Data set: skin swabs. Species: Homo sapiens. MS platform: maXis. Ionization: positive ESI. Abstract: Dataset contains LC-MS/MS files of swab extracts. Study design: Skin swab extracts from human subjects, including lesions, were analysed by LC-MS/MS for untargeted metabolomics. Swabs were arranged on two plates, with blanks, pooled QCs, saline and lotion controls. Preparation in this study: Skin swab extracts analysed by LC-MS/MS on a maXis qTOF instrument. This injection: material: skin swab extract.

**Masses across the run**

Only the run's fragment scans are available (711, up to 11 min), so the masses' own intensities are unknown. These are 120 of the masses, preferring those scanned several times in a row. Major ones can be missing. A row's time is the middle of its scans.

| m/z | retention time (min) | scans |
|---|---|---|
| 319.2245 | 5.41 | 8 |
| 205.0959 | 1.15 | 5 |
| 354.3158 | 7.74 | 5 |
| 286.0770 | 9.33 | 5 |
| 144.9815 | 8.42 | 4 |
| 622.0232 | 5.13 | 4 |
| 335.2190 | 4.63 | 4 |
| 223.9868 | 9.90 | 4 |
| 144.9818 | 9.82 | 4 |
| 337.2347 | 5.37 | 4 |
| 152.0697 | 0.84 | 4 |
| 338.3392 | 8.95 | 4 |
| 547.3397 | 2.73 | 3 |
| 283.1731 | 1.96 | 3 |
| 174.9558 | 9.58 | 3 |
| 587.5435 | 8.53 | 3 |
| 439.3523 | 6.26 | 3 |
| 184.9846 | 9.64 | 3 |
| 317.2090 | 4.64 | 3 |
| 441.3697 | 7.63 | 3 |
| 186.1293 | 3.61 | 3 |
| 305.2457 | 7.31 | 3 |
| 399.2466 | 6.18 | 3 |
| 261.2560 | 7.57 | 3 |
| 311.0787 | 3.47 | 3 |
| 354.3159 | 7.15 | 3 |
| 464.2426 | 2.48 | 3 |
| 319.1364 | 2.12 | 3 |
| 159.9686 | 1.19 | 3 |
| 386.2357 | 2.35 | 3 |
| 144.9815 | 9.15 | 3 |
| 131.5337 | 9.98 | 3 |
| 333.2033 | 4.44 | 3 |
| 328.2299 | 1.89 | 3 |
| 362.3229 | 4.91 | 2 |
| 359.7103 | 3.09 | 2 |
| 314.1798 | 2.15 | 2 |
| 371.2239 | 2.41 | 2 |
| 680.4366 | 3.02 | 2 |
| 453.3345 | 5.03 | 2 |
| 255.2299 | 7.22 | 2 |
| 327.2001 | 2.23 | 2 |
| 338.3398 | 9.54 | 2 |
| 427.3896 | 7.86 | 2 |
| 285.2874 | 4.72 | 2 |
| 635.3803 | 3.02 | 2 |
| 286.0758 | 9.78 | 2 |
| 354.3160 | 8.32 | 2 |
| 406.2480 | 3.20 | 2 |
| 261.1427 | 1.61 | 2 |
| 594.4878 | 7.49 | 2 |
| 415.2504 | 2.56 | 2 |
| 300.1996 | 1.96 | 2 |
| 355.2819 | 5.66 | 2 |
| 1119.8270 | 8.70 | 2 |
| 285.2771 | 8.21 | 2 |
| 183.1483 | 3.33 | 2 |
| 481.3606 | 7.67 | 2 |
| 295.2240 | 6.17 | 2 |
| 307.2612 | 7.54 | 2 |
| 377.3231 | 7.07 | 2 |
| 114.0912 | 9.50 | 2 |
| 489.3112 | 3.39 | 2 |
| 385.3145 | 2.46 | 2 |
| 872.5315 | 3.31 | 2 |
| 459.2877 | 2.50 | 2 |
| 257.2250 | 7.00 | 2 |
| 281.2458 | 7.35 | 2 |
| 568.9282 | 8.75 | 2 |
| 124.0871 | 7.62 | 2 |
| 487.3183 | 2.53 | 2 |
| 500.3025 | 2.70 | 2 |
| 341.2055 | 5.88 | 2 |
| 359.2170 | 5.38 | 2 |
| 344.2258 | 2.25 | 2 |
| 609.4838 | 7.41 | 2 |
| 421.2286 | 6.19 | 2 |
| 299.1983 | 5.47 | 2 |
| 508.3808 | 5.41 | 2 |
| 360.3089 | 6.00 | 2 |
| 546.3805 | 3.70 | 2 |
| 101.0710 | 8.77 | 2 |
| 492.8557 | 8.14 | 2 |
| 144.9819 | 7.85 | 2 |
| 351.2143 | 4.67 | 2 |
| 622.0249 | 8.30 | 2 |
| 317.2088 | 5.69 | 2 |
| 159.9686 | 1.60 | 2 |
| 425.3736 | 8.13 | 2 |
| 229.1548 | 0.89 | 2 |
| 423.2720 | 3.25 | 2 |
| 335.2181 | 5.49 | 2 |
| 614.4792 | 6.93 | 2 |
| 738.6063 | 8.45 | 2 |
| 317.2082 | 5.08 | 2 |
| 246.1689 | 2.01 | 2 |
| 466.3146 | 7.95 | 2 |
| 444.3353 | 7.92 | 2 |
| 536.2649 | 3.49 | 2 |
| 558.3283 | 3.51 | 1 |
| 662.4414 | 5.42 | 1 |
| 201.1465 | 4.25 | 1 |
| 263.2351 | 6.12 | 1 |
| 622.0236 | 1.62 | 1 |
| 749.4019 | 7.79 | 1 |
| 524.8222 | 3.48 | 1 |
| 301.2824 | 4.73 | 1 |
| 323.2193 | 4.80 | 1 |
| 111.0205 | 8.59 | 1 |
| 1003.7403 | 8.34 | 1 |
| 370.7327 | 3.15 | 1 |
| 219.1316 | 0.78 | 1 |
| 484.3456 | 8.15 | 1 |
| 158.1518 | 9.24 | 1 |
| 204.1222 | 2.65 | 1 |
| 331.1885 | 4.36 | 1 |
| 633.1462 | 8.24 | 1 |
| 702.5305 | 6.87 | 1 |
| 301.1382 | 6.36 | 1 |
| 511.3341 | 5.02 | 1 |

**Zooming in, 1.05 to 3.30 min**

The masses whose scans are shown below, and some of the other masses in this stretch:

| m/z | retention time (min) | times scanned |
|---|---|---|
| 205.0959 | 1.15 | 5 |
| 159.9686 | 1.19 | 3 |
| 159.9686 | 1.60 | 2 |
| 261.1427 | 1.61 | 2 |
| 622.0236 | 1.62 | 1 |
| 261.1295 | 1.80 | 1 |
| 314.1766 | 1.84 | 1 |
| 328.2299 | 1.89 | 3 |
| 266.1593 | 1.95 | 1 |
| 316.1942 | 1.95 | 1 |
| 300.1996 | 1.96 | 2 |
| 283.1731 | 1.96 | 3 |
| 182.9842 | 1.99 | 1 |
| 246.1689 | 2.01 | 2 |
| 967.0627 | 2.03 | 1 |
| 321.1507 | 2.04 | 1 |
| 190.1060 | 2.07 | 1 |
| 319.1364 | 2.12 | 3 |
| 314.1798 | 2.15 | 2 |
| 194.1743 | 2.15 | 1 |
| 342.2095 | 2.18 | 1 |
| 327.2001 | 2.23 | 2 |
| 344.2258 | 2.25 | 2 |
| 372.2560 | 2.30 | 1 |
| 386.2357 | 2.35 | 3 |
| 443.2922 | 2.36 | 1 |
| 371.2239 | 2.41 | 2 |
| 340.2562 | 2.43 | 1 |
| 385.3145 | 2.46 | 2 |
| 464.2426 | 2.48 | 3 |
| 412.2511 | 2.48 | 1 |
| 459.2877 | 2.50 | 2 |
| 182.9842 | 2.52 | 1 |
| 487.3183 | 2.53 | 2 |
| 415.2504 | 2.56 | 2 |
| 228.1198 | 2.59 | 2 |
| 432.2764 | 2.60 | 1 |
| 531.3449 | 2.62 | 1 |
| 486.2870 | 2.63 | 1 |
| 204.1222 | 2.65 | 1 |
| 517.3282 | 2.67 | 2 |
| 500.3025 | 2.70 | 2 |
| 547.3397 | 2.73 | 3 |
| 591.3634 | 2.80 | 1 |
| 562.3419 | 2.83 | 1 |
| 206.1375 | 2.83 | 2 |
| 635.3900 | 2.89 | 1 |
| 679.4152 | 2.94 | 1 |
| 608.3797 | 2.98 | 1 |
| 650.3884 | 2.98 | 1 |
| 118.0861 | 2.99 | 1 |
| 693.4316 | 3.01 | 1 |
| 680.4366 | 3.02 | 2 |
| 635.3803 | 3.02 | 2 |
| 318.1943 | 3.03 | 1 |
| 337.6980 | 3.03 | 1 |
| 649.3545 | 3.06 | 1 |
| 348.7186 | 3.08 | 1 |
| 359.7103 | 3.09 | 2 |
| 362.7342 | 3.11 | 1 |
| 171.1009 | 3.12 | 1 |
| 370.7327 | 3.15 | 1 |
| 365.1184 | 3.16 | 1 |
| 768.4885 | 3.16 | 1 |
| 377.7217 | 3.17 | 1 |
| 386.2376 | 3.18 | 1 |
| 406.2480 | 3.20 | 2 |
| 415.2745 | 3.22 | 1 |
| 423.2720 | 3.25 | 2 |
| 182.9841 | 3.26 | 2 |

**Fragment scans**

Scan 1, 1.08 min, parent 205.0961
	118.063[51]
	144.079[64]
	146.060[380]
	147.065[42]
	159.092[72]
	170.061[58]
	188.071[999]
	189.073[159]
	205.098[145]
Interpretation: [M+H]+, C11H12N2O2, NC(Cc1c[nH]c2ccccc12)C(=O)O, Tryptophan [level 2] The isomer O=C(O)CNCc1c[nH]c2ccccc12 fits about as well.
Assigned peaks:
  118.063 C8H8N+ loss of C3H5NO2
  144.079 C10H10N+ loss of CH3NO2
  146.060 C9H8NO+ loss of C2H5NO
  159.092 C10H11N2+ loss of CH2O2
  170.061 C11H8NO+ loss of H2O + NH3
  188.071 C11H10NO2+ loss of NH3
  205.098 C11H13N2O2+ precursor

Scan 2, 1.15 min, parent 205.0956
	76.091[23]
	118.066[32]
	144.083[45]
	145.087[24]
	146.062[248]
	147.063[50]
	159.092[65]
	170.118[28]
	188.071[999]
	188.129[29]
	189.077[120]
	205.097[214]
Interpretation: Level 2: Tryptophan | C11H12N2O2 | [M+H]+ | NC(Cc1c[nH]c2ccccc12)C(=O)O Ambiguous: O=C(O)CNCc1c[nH]c2ccccc12 fits too. Belongs to Organoheterocyclic compounds > Indoles and derivatives.
Assigned peaks:
  118.066 C8H8N+ loss of C3H5NO2
  146.062 C9H8NO+ loss of C2H5NO
  159.092 C10H11N2+ loss of CH2O2
  188.071 C11H10NO2+ loss of NH3
  205.097 C11H13N2O2+ precursor

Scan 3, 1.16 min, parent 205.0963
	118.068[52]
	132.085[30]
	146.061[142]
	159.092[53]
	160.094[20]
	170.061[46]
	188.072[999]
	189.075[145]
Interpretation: Level 2: Tryptophan | C11H12N2O2 | [M+H]+ | NC(Cc1c[nH]c2ccccc12)C(=O)O Alternative with the same formula: O=C(O)CNCc1c[nH]c2ccccc12. Compound class: Organoheterocyclic compounds > Indoles and derivatives.
Assigned peaks:
  146.061 C9H8NO+ loss of C2H5NO
  159.092 C10H11N2+ loss of CH2O2
  170.061 C11H8NO+ loss of H2O + NH3
  188.072 C11H10NO2+ loss of NH3

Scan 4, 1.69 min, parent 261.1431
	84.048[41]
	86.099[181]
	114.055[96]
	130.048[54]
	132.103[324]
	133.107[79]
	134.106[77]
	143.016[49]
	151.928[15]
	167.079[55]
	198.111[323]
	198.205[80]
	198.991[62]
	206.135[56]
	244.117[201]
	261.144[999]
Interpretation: C11H20N2O5, [M+H]+: gamma-Glutamylleucine or an isomer (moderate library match). C(CC(=O)NC(CC(C)C)C(=O)O)C(N)C(=O)O. (Carboxylic acids and derivatives).
Assigned peaks:
  130.048 C5H8NO3+
  132.103 C6H14NO2+
  198.111 C10H16NO3+ loss of CH5NO2
  244.117 C11H18NO5+ loss of NH3
  261.144 C11H21N2O5+ precursor

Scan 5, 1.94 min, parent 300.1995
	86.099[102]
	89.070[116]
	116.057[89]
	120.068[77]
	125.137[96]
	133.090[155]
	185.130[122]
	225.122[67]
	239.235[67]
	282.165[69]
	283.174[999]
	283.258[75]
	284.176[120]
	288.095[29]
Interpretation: [M+NH4]+ of C12H26O7, probably Hexaethylene glycol, OCCOCCOCCOCCOCCOCCO. This scan alone may not settle the call. (p = 0.84).
Assigned peaks:
  283.174 C12H27O7+ loss of NH3
Candidates for C12H26O7 [M+NH4]+, with the chance of each:
  Hexaethylene glycol, OCCOCCOCCOCCOCCOCCO (84%)
  other (16%)

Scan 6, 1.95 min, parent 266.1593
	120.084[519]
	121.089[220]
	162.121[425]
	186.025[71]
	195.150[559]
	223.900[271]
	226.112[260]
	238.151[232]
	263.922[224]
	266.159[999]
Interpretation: Ion formula probably C14H21N2O3+. What was isolated is the M+1 isotope of that ion.

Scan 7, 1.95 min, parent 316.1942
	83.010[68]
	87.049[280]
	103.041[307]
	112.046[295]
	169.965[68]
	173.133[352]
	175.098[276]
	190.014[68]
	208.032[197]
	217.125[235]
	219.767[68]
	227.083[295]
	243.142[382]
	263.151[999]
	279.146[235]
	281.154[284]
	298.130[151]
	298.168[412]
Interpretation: Ion formula probably C19H26NO3+. This scan alone may not settle the call.

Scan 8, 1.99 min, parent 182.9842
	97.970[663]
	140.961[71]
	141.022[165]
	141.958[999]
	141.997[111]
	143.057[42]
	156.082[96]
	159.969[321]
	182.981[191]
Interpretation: Reads as inorganic or metal-containing ion. (p = 0.80)

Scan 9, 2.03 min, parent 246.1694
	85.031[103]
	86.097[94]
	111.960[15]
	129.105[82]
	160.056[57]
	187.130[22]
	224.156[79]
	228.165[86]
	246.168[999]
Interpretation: Ion formula C12H24NO4+; adduct and structure open. This scan alone may not settle the call.

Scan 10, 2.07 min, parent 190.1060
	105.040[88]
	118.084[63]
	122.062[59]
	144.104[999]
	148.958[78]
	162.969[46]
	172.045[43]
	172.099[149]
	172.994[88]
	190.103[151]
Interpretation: Ion formula C8H16NO4+; adduct and structure open. (p = 0.97). Class: Carboxylic acids and derivatives. This scan alone may not settle the call.
Assigned peaks:
  122.062 C7H8NO+
  144.104 C7H14NO2+ loss of CH2O2

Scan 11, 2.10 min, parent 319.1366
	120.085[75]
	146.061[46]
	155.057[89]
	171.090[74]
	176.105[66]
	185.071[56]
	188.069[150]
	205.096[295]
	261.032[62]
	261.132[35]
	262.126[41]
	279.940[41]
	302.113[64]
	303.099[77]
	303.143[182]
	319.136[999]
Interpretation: Ion formula C12H24NaO8+; adduct and structure open. Another ion of the same compound would help confirm this.

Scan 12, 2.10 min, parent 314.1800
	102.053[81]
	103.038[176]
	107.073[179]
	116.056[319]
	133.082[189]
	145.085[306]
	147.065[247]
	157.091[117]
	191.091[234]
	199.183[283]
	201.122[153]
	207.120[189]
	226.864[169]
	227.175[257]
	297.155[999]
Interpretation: Ion formula C12H28NO8+; adduct and structure open. This scan alone may not settle the call.

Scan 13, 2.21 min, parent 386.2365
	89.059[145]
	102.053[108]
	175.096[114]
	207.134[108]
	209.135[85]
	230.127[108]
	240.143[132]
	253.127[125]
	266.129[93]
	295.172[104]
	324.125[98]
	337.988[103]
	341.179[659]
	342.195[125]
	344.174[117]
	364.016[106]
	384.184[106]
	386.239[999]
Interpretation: Ion formula probably C20H33N3NaO3+. This scan alone may not settle the call. (p = 0.58).
Assigned peaks:
  102.053 C4H8NO2+
  207.134 C11H20NaO2+
  341.179 C18H26N2NaO3+ loss of C2H7N
  386.239 C20H33N3NaO3+ precursor

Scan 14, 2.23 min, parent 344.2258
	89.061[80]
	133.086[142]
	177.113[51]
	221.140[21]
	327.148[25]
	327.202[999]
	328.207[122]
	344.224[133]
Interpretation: C14H30O8, seen as [M+NH4]+; assigned to heptaethylene glycol, OCCOCCOCCOCCOCCOCCOCCO. (p = 0.96). Class: Organooxygen compounds.
Assigned peaks:
  89.061 C4H9O2+
  133.086 C6H13O3+
  177.113 C8H17O4+
  327.202 C14H31O8+ loss of NH3
  344.224 C14H34NO8+ precursor
Candidates for C14H30O8 [M+NH4]+, with the chance of each:
  heptaethylene glycol, OCCOCCOCCOCCOCCOCCOCCO (96%)
  other (4%)

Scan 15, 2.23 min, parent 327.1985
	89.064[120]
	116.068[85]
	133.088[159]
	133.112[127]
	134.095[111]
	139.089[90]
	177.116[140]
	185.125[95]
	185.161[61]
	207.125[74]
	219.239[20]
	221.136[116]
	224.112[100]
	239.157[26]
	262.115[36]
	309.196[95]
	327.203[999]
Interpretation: Comes out with scan 14, and the two masses fit one molecule, C14H30O8, as [M+NH4]+ there and [M+H]+ here. So this ion is probably C14H31O8+.

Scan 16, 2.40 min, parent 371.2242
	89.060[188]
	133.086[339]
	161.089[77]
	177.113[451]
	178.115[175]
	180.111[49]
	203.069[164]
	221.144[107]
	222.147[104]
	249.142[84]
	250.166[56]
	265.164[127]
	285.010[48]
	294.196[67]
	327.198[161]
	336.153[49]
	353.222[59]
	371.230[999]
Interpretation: Ion formula probably C16H35O9+. (p = 0.70).
Assigned peaks:
  89.060 C4H9O2+
  133.086 C6H13O3+
  177.113 C8H17O4+
  265.164 C12H25O6+
  327.198 C14H31O8+ loss of C2H4O
  371.230 C16H35O9+ precursor

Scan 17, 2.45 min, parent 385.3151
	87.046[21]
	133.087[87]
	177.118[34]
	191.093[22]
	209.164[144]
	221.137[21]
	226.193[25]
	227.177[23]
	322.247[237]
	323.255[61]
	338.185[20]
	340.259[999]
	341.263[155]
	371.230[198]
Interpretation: Mass differences fit C2H7N to 340.259. Formula candidates: C20H41N4O3+ 0.14. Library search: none.

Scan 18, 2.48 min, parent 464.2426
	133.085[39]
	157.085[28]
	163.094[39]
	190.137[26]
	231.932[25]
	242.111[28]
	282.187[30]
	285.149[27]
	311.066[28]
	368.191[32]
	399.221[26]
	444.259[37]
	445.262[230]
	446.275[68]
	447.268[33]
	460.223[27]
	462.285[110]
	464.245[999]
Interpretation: Ion formula probably C19H39NNaO10+. Another ion of the same compound would help confirm this.

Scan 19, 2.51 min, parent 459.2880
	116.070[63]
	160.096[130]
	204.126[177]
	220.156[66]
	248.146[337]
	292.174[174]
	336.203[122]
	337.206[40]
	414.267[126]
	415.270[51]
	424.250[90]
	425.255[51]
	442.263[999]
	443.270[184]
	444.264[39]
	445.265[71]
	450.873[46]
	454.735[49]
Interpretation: Ion formula probably C19H43N2O10+. Another ion of the same compound would help confirm this. (p = 0.50).
Assigned peaks:
  116.070 C5H10NO2+
  160.096 C7H14NO3+
  248.146 C18H18N+
  414.267 C18H40NO9+ loss of CH3NO
  424.250 C19H38NO9+ loss of H2O + NH3
  442.263 C19H40NO10+ loss of NH3

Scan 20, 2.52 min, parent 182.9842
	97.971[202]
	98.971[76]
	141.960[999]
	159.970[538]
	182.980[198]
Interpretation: Reads as inorganic or metal-containing ion. (p = 0.80)

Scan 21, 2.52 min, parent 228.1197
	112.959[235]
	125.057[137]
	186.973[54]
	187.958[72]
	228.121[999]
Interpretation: Ion formula C9H19NNaO4+; adduct and structure open. Another ion of the same compound would help confirm this.

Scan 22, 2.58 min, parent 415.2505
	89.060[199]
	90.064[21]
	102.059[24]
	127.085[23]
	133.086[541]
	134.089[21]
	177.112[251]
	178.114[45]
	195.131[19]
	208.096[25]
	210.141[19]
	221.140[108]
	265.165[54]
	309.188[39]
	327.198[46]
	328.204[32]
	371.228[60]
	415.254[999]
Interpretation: [M+H]+ of Nonaethylene glycol (C18H38O10); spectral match. OCCOCCOCCOCCOCCOCCOCCOCCOCCO. Belongs to Organooxygen compounds.
Assigned peaks:
  89.060 C4H9O2+
  133.086 C6H13O3+
  177.112 C8H17O4+
  221.140 C10H21O5+
  265.165 C12H25O6+
  309.188 C14H29O7+
  327.198 C14H31O8+ loss of C4H8O2
  371.228 C16H35O9+ loss of C2H4O
  415.254 C18H39O10+ precursor

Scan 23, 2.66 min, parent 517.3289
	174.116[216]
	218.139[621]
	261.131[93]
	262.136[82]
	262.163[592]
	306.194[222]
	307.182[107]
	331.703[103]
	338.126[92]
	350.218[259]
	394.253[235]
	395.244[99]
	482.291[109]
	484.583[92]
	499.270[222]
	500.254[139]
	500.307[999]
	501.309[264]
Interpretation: Mass differences fit H2O + NH3 to 482.291. No formula scored well. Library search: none.

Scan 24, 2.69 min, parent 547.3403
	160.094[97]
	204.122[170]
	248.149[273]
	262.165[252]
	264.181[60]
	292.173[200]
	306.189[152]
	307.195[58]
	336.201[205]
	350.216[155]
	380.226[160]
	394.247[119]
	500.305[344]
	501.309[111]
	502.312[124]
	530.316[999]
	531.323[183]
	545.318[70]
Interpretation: Mass differences fit NH3 to 530.316. Formula candidates: C30H47N2O7+ 0.12. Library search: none.

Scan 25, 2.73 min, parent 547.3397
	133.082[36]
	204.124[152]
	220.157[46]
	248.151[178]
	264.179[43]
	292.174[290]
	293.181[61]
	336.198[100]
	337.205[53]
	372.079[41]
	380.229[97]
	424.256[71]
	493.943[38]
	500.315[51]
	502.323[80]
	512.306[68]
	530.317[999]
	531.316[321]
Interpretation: Mass differences fit NH3 to 530.317. Formula candidates: C30H47N2O7+ 0.10. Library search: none.

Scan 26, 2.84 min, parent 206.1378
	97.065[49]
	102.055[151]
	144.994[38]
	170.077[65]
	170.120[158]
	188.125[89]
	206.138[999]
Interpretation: Ion formula C9H20NO4+; adduct and structure open. This scan alone may not settle the call.

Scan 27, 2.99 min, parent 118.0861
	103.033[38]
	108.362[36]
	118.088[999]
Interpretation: Ion formula C5H12NO2+; adduct and structure open. This scan alone may not settle the call.

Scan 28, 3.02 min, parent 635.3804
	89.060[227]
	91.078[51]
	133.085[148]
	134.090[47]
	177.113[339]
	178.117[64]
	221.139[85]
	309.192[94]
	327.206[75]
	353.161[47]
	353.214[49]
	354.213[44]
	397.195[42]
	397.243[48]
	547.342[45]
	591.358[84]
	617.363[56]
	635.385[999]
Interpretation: [M+H]+ of C28H58O15, probably HO-PEG14-OH, OCCOCCOCCOCCOCCOCCOCCOCCOCCOCCOCCOCCOCCOCCO. (p = 0.79).
Assigned peaks:
  89.060 C4H9O2+
  133.085 C6H13O3+
  177.113 C8H17O4+
  221.139 C10H21O5+
  309.192 C14H29O7+
  353.214 C16H33O8+
  397.243 C18H37O9+
  591.358 C26H55O14+ loss of C2H4O
  635.385 C28H59O15+ precursor
Candidates for C28H58O15 [M+H]+, with the chance of each:
  HO-PEG14-OH, OCCOCCOCCOCCOCCOCCOCCOCCOCCOCCOCCOCCOCCOCCO (79%)
  other (21%)

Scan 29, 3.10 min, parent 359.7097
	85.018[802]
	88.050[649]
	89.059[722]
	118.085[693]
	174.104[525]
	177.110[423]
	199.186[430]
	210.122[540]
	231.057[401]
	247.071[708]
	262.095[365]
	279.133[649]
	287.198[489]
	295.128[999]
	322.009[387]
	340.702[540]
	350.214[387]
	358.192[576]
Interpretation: Small ions: 118.085 C5H12NO2+, 89.059 C4H9O2+. No formula scored well. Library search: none.

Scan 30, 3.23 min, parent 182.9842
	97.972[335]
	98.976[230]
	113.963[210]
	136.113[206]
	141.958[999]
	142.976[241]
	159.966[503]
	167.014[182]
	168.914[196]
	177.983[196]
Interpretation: Reads as inorganic or metal-containing ion. (p = 0.80)

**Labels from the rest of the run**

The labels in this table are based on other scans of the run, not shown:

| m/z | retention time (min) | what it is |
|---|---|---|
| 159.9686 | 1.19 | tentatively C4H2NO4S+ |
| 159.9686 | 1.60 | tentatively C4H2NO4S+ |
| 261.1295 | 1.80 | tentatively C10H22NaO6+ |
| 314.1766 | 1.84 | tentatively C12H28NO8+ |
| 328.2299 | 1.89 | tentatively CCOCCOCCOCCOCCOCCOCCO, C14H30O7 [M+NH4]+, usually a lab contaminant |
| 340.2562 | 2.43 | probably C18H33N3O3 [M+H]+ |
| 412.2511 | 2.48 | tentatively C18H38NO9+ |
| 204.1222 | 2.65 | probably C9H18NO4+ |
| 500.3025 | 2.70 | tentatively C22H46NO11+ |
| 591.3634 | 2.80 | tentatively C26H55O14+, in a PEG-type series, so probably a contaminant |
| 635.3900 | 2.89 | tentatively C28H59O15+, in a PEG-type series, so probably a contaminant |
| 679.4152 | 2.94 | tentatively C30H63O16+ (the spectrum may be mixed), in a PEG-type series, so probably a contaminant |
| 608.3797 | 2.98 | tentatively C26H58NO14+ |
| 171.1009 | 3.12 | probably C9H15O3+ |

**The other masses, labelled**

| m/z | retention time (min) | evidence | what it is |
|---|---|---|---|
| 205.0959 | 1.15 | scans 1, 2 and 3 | putatively Tryptophan or an isomer, C11H12N2O2 [M+H]+ |
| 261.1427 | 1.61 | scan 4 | tentatively gamma-Glutamylleucine or an isomer, C11H20N2O5 [M+H]+ |
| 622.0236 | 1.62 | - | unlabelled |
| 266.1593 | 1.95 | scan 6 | perhaps an isotope peak of C14H21N2O3+ |
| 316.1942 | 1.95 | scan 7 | tentatively C19H26NO3+ |
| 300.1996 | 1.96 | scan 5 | likely Hexaethylene glycol, C12H26O7 [M+NH4]+, usually a lab contaminant |
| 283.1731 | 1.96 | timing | probably [M+H]+ of the molecule that gives 300.1996 (likely Hexaethylene glycol), usually a lab contaminant |
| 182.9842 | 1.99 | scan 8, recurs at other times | probably an inorganic or metal-containing ion (perhaps background, or a peak's tail) |
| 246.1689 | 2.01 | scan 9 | probably C12H24NO4+ |
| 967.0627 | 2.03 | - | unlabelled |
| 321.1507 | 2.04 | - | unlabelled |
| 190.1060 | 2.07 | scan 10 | probably C8H16NO4+ |
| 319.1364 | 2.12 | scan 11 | probably C12H24NaO8+ |
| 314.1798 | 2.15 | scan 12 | probably C12H28NO8+ |
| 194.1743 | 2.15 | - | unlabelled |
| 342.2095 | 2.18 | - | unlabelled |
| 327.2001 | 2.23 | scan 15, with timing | probably [M+H]+ of the molecule that gives 344.2258 (heptaethylene glycol), usually a lab contaminant |
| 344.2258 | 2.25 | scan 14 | heptaethylene glycol, C14H30O8 [M+NH4]+, usually a lab contaminant |
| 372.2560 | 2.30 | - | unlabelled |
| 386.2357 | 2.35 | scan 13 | tentatively C20H33N3NaO3+ |
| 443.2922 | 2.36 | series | probably an ethoxylated polymer, in a series 44.026 Da apart in neutral mass |
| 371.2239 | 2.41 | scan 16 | tentatively C16H35O9+, in a PEG-type series, so probably a contaminant |
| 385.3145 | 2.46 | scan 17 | unlabelled |
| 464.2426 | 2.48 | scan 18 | tentatively C19H39NNaO10+ |
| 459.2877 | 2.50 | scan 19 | tentatively C19H43N2O10+ |
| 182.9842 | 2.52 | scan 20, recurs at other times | probably an inorganic or metal-containing ion (perhaps background, or a peak's tail) |
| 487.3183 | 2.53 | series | probably an ethoxylated polymer, in a series 44.026 Da apart in neutral mass |
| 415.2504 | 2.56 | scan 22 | putatively Nonaethylene glycol, C18H38O10 [M+H]+, usually a lab contaminant |
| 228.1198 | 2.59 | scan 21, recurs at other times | probably C9H19NNaO4+ (perhaps background, or a peak's tail) |
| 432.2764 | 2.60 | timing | probably [M+NH4]+ of the molecule that gives 415.2504 (putatively Nonaethylene glycol), usually a lab contaminant |
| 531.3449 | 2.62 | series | probably an ethoxylated polymer, in a series 44.026 Da apart in neutral mass |
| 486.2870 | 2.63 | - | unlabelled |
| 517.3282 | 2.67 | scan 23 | unlabelled |
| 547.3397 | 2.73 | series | probably an ethoxylated polymer, in a series 44.026 Da apart in neutral mass |
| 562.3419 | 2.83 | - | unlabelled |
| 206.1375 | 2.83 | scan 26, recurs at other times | probably C9H20NO4+ (perhaps background, or a peak's tail) |
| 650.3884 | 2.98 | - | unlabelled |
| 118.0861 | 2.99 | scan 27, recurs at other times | probably C5H12NO2+ (perhaps background, or a peak's tail) |
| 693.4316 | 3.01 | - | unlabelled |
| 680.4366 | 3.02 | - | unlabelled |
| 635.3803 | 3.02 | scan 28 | likely HO-PEG14-OH, C28H58O15 [M+H]+, usually a lab contaminant |
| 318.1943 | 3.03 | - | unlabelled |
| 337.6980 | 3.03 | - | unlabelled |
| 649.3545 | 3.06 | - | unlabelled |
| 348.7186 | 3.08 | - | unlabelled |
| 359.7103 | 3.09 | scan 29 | unlabelled |
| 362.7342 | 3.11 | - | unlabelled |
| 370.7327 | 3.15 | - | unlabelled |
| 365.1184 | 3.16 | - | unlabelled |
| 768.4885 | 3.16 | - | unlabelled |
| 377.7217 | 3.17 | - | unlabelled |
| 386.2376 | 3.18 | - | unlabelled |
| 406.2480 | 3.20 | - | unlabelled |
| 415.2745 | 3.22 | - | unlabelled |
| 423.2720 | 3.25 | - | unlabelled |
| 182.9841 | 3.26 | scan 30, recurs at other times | probably an inorganic or metal-containing ion (perhaps background, or a peak's tail) |

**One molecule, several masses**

- At 1.96 min, 2 masses probably come from one molecule, likely Hexaethylene glycol (C12H26O7), usually a lab contaminant: 300.1996 [M+NH4]+ and 283.1731 [M+H]+.
- At 2.25 min, 2 masses probably come from one molecule, heptaethylene glycol (C14H30O8), usually a lab contaminant: 344.2258 [M+NH4]+ and 327.2001 [M+H]+.
- At 2.56 min, 2 masses probably come from one molecule, putatively Nonaethylene glycol (C18H38O10), usually a lab contaminant: 415.2504 [M+H]+ and 432.2764 [M+NH4]+.